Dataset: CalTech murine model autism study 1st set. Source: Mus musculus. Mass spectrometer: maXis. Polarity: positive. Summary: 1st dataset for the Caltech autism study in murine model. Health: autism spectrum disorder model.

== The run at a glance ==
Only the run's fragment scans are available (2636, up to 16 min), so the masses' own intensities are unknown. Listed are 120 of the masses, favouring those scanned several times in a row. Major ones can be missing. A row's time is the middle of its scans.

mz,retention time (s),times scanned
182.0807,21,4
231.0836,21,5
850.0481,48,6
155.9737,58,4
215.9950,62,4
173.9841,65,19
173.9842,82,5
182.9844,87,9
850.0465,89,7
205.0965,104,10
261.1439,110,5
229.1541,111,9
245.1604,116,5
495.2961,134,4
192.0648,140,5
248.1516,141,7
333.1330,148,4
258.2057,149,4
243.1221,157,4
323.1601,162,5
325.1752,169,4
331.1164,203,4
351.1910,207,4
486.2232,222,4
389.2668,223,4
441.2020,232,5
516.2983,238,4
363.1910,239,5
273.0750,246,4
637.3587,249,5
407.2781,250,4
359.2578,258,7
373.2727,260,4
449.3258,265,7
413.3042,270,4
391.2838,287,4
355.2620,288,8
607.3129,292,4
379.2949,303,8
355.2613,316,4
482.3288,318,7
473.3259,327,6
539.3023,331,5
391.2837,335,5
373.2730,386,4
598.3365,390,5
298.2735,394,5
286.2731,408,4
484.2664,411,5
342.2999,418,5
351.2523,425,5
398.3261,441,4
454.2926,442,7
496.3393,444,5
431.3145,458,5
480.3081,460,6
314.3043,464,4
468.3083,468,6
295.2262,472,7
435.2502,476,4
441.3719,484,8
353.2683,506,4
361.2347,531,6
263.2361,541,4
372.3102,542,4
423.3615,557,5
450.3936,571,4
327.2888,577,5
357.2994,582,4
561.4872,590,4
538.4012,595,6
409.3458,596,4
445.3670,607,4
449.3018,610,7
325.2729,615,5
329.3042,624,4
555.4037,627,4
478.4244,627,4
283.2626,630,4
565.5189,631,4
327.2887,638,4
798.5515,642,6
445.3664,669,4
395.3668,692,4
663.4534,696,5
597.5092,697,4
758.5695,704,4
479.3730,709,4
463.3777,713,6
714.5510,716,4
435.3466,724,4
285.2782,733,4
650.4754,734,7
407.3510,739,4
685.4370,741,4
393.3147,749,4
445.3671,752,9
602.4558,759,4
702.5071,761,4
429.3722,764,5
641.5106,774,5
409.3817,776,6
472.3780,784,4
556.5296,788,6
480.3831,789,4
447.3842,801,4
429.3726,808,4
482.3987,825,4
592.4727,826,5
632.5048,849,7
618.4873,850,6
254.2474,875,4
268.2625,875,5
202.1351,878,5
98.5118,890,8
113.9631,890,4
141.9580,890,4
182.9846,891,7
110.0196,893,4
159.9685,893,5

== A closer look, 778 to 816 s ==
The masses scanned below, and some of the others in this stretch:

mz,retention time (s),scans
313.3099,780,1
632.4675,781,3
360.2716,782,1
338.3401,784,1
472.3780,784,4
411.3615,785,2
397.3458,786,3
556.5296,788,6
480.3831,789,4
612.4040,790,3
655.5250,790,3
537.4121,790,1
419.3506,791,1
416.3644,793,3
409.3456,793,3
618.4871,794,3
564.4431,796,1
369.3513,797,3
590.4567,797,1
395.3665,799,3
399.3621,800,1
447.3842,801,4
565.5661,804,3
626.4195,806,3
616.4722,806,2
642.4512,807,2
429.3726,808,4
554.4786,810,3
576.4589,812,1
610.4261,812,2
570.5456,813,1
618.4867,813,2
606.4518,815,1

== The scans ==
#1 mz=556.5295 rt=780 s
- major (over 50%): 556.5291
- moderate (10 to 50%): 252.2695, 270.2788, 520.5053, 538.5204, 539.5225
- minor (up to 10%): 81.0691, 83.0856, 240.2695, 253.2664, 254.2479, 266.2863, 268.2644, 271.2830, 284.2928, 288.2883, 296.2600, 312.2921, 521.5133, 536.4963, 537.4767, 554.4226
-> Ion formula C34H70NO4+; adduct and structure open.

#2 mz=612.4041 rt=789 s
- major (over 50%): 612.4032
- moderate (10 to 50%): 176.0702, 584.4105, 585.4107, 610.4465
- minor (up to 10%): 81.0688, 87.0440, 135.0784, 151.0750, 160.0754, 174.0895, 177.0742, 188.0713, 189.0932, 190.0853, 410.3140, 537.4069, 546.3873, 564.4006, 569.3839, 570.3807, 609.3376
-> Neutral losses: CO to 584.4105, CH4S to 564.4006. Fragments with one fitting formula: 87.0440 C4H7O2+.

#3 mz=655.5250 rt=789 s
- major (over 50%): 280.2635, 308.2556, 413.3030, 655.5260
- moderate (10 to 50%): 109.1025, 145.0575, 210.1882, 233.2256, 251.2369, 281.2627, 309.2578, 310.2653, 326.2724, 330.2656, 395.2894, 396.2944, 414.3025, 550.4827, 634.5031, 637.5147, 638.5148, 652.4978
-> Ion formula C37H71N2O7+; adduct and structure open.

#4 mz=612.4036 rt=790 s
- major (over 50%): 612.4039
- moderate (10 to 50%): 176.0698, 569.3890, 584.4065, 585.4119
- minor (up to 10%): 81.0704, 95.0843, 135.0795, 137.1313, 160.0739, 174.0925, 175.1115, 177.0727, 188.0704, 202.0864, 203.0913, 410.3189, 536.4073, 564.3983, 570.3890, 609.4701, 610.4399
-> Neutral losses: CO to 584.4065, CH4S to 564.3983. Fragments with one fitting formula: 137.1313 C10H17+.

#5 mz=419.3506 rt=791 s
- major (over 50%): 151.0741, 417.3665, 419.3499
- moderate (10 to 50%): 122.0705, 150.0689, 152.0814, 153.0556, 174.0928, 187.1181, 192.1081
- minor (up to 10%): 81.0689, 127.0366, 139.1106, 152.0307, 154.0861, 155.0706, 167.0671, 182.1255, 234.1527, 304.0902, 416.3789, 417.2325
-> Fragments with one fitting formula: 155.0706 C8H11O3+, 154.0861 C8H12NO2+, 152.0814 C7H10N3O+, 122.0705 C6H8N3+, 81.0689 C6H9+.

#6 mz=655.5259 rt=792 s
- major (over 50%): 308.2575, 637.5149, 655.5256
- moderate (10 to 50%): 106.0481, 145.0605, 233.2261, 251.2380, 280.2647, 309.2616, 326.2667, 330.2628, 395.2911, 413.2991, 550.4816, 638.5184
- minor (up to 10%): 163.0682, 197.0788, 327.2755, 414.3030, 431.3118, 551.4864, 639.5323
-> Ion C37H71N2O7+, likely [M+H]+ of C37H70N2O7; structure open. Estimated probability 0.99. Class: Carboxylic acids and derivatives.
Peak formulas, by exact mass:
m/z 655.5256 precursor
m/z 637.5149 C37H69N2O6+ loss of H2O
m/z 550.4816 C34H64NO4+ loss of C3H7NO3
m/z 431.3118 C22H43N2O6+
m/z 413.2991 C22H41N2O5+
m/z 395.2911 C22H39N2O4+
m/z 330.2628 C18H36NO4+
m/z 326.2667 C19H36NO3+
m/z 308.2575 C19H34NO2+
m/z 233.2261 C17H29+
m/z 145.0605 C5H9N2O3+

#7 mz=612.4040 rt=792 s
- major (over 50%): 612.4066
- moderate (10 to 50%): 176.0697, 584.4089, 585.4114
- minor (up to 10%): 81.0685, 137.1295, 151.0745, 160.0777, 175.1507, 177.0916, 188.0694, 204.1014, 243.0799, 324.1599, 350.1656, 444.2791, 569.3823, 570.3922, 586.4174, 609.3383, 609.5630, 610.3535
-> Neutral losses: CO to 584.4089.

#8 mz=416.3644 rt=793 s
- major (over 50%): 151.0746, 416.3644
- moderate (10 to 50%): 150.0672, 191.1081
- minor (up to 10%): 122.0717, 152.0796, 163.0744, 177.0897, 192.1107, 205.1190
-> Ranked ion formulas (unconfirmed): C24H51NO2P+, score 0.19.

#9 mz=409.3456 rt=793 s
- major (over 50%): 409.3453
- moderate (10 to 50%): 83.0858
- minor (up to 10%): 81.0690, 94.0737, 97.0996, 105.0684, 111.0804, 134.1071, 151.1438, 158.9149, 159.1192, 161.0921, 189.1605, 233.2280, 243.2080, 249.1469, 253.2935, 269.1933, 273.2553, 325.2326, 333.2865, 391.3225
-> Tentative composition C29H45O+.

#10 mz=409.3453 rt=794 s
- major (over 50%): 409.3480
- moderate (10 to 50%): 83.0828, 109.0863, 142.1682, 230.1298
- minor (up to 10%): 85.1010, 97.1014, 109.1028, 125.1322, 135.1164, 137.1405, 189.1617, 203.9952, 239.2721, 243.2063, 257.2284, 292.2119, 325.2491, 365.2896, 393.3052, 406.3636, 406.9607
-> Fragments with one fitting formula: 135.1164 C10H15+, 125.1322 C9H17+, 97.1014 C7H13+, 85.1010 C6H13+.

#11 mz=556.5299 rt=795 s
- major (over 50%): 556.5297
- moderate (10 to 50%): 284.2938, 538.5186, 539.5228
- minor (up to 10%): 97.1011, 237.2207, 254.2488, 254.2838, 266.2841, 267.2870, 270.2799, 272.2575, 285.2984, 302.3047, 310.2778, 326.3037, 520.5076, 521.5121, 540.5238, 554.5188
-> Probably Cer 34:0;O3, C34H69NO4, as [M+H]+. Estimated probability 0.87.
Peak formulas, by exact mass:
m/z 556.5297 precursor
m/z 538.5186 C34H68NO3+ loss of H2O
m/z 520.5076 C34H66NO2+ loss of 2 H2O
m/z 326.3037 C20H40NO2+
m/z 302.3047 C18H40NO2+
m/z 284.2938 C18H38NO+
m/z 266.2841 C18H36N+
m/z 254.2838 C17H36N+

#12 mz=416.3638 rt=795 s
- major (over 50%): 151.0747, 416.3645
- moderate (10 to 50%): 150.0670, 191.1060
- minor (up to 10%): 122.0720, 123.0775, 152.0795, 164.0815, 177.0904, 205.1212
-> Ranked ion formulas (unconfirmed): C24H51NO2P+, score 0.11.

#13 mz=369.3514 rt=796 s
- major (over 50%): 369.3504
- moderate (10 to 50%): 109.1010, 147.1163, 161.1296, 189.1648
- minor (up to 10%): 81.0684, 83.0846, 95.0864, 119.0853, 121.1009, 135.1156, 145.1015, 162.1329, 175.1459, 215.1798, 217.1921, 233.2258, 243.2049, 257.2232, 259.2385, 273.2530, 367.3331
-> Ion formula C27H45+; adduct and structure open.

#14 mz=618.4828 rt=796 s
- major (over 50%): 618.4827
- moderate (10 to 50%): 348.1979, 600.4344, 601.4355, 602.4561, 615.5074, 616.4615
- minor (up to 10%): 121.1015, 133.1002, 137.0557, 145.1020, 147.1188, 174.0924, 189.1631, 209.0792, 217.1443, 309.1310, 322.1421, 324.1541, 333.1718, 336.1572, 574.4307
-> Fragments with one fitting formula: 133.1002 C10H13+, 121.1015 C9H13+.

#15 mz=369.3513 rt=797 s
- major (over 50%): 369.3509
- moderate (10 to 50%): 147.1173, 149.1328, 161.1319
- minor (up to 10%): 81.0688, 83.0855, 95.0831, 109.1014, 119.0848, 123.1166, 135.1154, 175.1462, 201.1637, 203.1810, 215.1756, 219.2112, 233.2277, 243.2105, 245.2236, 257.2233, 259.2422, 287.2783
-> Ion formula C27H45+; adduct and structure open. Estimated probability 0.98. Class: Steroids and steroid derivatives. This scan alone may not settle the call.
Peak formulas, by exact mass:
m/z 369.3509 precursor
m/z 259.2422 C19H31+ loss of C8H14
m/z 243.2105 C18H27+ loss of C9H18
m/z 201.1637 C15H21+ loss of C12H24
m/z 161.1319 C12H17+
m/z 149.1328 C11H17+
m/z 147.1173 C11H15+
m/z 135.1154 C10H15+
m/z 123.1166 C9H15+
m/z 119.0848 C9H11+
m/z 109.1014 C8H13+
m/z 83.0855 C6H11+
m/z 81.0688 C6H9+

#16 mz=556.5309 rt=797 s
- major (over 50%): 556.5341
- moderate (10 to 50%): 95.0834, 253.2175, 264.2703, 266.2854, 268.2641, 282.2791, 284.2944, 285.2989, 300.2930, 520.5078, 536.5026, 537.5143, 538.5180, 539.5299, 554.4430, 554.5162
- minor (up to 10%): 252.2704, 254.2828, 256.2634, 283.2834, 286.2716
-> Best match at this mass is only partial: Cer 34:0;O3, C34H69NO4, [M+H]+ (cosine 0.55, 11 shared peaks). Ranked ion formulas (unconfirmed): C34H70NO4+, score 0.63. Top candidate: [M+H]+ of C34H69NO4. Under C34H70NO4+: peaks explained: 538.5180 C34H68NO3+, 520.5078 C34H66NO2+, 284.2944 C18H38NO+, 282.2791 C18H36NO+, 256.2634 C16H34NO+, 254.2828 C17H36N+. Neutral losses: H2O to 538.5180, 2 H2O to 520.5078.

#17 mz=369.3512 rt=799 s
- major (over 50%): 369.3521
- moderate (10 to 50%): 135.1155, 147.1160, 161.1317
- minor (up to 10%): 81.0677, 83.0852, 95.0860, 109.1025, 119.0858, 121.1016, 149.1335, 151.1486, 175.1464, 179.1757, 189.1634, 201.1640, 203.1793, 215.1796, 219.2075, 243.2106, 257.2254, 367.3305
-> Tentatively Cholesterol, CC(C)CCCC(C)C1CCC2C3CC=C4CC(O)CCC4(C)C3CCC12C or a related isomer (C27H46O, [M+H-H2O]+). Estimated probability 0.60. Class: Steroids and steroid derivatives.
Peak formulas, by exact mass:
m/z 369.3521 precursor
m/z 257.2254 C19H29+ loss of C8H16
m/z 243.2106 C18H27+ loss of C9H18
m/z 215.1796 C16H23+ loss of C11H22
m/z 203.1793 C15H23+ loss of C12H22
m/z 201.1640 C15H21+ loss of C12H24
m/z 189.1634 C14H21+ loss of C13H24
m/z 161.1317 C12H17+
m/z 151.1486 C11H19+
m/z 147.1160 C11H15+
m/z 135.1155 C10H15+
m/z 121.1016 C9H13+
m/z 119.0858 C9H11+
m/z 95.0860 C7H11+
m/z 83.0852 C6H11+
Ranked candidates for C27H46O [M+H-H2O]+:
Cholesterol, CC(C)CCCC(C)C1CCC2C3CC=C4CC(O)CCC4(C)C3CCC12C (30%)
not listed (70%)

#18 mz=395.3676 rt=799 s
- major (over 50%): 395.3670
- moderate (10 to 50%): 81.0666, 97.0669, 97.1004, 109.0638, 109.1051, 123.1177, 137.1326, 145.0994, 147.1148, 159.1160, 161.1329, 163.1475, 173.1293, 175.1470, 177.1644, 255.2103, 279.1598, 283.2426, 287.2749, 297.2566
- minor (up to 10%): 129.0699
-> Tentative composition C29H47+.

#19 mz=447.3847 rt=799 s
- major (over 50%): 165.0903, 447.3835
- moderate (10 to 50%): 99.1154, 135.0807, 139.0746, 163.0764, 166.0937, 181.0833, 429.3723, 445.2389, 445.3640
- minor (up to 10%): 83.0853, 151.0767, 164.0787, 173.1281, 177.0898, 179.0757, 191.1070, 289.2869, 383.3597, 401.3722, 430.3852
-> Ion C29H51O3+, likely [M+H]+ of C29H50O3; structure open. Estimated probability 0.81. Class: Prenol lipids.
Peak formulas, by exact mass:
m/z 447.3835 precursor
m/z 429.3723 C29H49O2+ loss of H2O
m/z 289.2869 C21H37+ loss of C8H14O3
m/z 191.1070 C12H15O2+
m/z 177.0898 C11H13O2+
m/z 165.0903 C10H13O2+
m/z 139.0746 C8H11O2+
m/z 135.0807 C9H11O+
m/z 83.0853 C6H11+
Ranked candidates for C29H50O3 [M+H]+:
Tocopherylquinone, CC1=C(C)C(=O)C(CCC(C)(O)CCCC(C)CCCC(C)CCCC(C)C)=C(C)C1=O (50%)
CC1=C(C)C(=O)C2(CCC(C)CCCC(C)CCCC(C)CCCC(C)C)OC2(C)C1=O (6%)
CC1=C(C)C2=C(CCC(C)(CCCC(C)CCCC(C)CCCC(C)C)O2)C(C)(O)C1=O (6%)
Cc1c(O)c(C)c2c(c1CO)OC(C)(CCCC(C)CCCC(C)CCCC(C)C)CC2 (5%)
CC1=C(C)C(C)(O)C(=O)C2=C1OC(C)(CCCC(C)CCCC(C)CCCC(C)C)CC2 (4%)
not listed (29%)

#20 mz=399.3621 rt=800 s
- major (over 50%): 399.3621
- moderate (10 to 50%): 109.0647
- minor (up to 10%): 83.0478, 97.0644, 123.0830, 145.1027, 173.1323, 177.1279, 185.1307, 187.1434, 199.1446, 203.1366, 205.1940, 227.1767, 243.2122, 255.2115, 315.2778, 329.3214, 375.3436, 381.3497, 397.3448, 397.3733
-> Ion C28H47O+, likely [M+H]+ of C28H46O; structure open. Estimated probability 0.81. Class: Steroids and steroid derivatives.
Peak formulas, by exact mass:
m/z 399.3621 precursor
m/z 381.3497 C28H45+ loss of H2O
m/z 205.1940 C15H25+ loss of C13H22O
m/z 173.1323 C13H17+
m/z 109.0647 C7H9O+
m/z 97.0644 C6H9O+
Ranked candidates for C28H46O [M+H]+:
CCC(C)CCCC(C)C1CCC2C3CCC4=CC(=O)CCC4(C)C3CCC12C (21%)
campest-4-en-3-one, CC(C)C(C)CCC(C)C1CCC2C3CCC4=CC(=O)CCC4(C)C3CCC12C (13%)
CCC(CCCC(C)C)C1CCC2C3CCC4=CC(=O)CCC4(C)C3CCC12C (4%)
CC(C)CCCC(C)C1CCC2C3C(C)CC4=CC(=O)CCC4(C)C3CCC12C (4%)
not listed (58%)

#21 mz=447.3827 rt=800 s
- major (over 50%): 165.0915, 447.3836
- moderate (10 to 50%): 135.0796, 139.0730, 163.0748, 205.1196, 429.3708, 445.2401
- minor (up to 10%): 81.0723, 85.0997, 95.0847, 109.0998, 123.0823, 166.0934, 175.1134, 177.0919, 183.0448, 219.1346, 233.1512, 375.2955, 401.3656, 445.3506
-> Ion formula C29H51O3+; adduct and structure open. Estimated probability 0.97. Class: Prenol lipids.
Peak formulas, by exact mass:
m/z 447.3836 precursor
m/z 429.3708 C29H49O2+ loss of H2O
m/z 165.0915 C10H13O2+
m/z 163.0748 C10H11O2+
m/z 135.0796 C9H11O+
m/z 95.0847 C7H11+

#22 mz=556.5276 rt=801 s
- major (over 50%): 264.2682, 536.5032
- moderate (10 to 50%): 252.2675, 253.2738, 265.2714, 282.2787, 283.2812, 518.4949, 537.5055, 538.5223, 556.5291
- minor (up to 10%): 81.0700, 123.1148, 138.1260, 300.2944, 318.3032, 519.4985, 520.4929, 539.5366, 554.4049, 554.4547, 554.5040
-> Tentative composition C34H70NO4+. This scan alone may not settle the call.

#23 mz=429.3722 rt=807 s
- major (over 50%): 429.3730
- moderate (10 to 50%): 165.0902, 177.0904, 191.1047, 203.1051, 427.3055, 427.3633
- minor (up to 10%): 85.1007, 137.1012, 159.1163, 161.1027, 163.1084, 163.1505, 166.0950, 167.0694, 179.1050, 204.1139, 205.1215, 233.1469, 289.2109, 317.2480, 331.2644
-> Ion formula C29H49O2+; adduct and structure open. Estimated probability 0.93.
Peak formulas, by exact mass:
m/z 429.3730 precursor
m/z 317.2480 C21H33O2+ loss of C8H16
m/z 205.1215 C13H17O2+
m/z 204.1139 C13H16O2+•
m/z 203.1051 C13H15O2+
m/z 177.0904 C11H13O2+
m/z 165.0902 C10H13O2+
m/z 159.1163 C12H15+
m/z 85.1007 C6H13+

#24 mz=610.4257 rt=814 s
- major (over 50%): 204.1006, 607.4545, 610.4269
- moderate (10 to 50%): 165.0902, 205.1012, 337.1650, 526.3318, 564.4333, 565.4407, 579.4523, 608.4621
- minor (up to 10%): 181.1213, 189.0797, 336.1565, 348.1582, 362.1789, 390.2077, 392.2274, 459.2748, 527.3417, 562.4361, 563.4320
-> No annotation.

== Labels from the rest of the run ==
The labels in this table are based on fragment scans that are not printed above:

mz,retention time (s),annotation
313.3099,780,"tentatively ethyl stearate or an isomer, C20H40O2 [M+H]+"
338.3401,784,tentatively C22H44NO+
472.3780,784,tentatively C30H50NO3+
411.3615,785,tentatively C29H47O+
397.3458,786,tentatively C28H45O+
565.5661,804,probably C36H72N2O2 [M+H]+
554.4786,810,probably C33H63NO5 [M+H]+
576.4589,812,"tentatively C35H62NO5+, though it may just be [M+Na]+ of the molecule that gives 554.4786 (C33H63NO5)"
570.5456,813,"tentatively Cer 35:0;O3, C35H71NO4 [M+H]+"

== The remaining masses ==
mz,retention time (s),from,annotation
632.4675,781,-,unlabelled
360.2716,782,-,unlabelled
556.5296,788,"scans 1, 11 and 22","likely Cer 34:0;O3, C34H69NO4 [M+H]+"
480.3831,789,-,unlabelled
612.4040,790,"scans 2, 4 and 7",unlabelled
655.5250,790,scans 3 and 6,probably C37H70N2O7 [M+H]+
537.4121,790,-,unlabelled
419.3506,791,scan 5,unlabelled
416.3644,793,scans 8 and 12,unlabelled
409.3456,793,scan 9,tentatively C29H45O+
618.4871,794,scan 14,unlabelled
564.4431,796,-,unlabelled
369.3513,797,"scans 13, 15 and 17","tentatively Cholesterol or an isomer, C27H46O [M+H-H2O]+"
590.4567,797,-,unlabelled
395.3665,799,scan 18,tentatively C29H47+
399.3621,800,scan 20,probably C28H46O [M+H]+
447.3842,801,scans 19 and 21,probably C29H50O3 [M+H]+
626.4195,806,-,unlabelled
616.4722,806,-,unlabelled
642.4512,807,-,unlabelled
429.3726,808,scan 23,C29H49O2+
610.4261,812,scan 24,unlabelled
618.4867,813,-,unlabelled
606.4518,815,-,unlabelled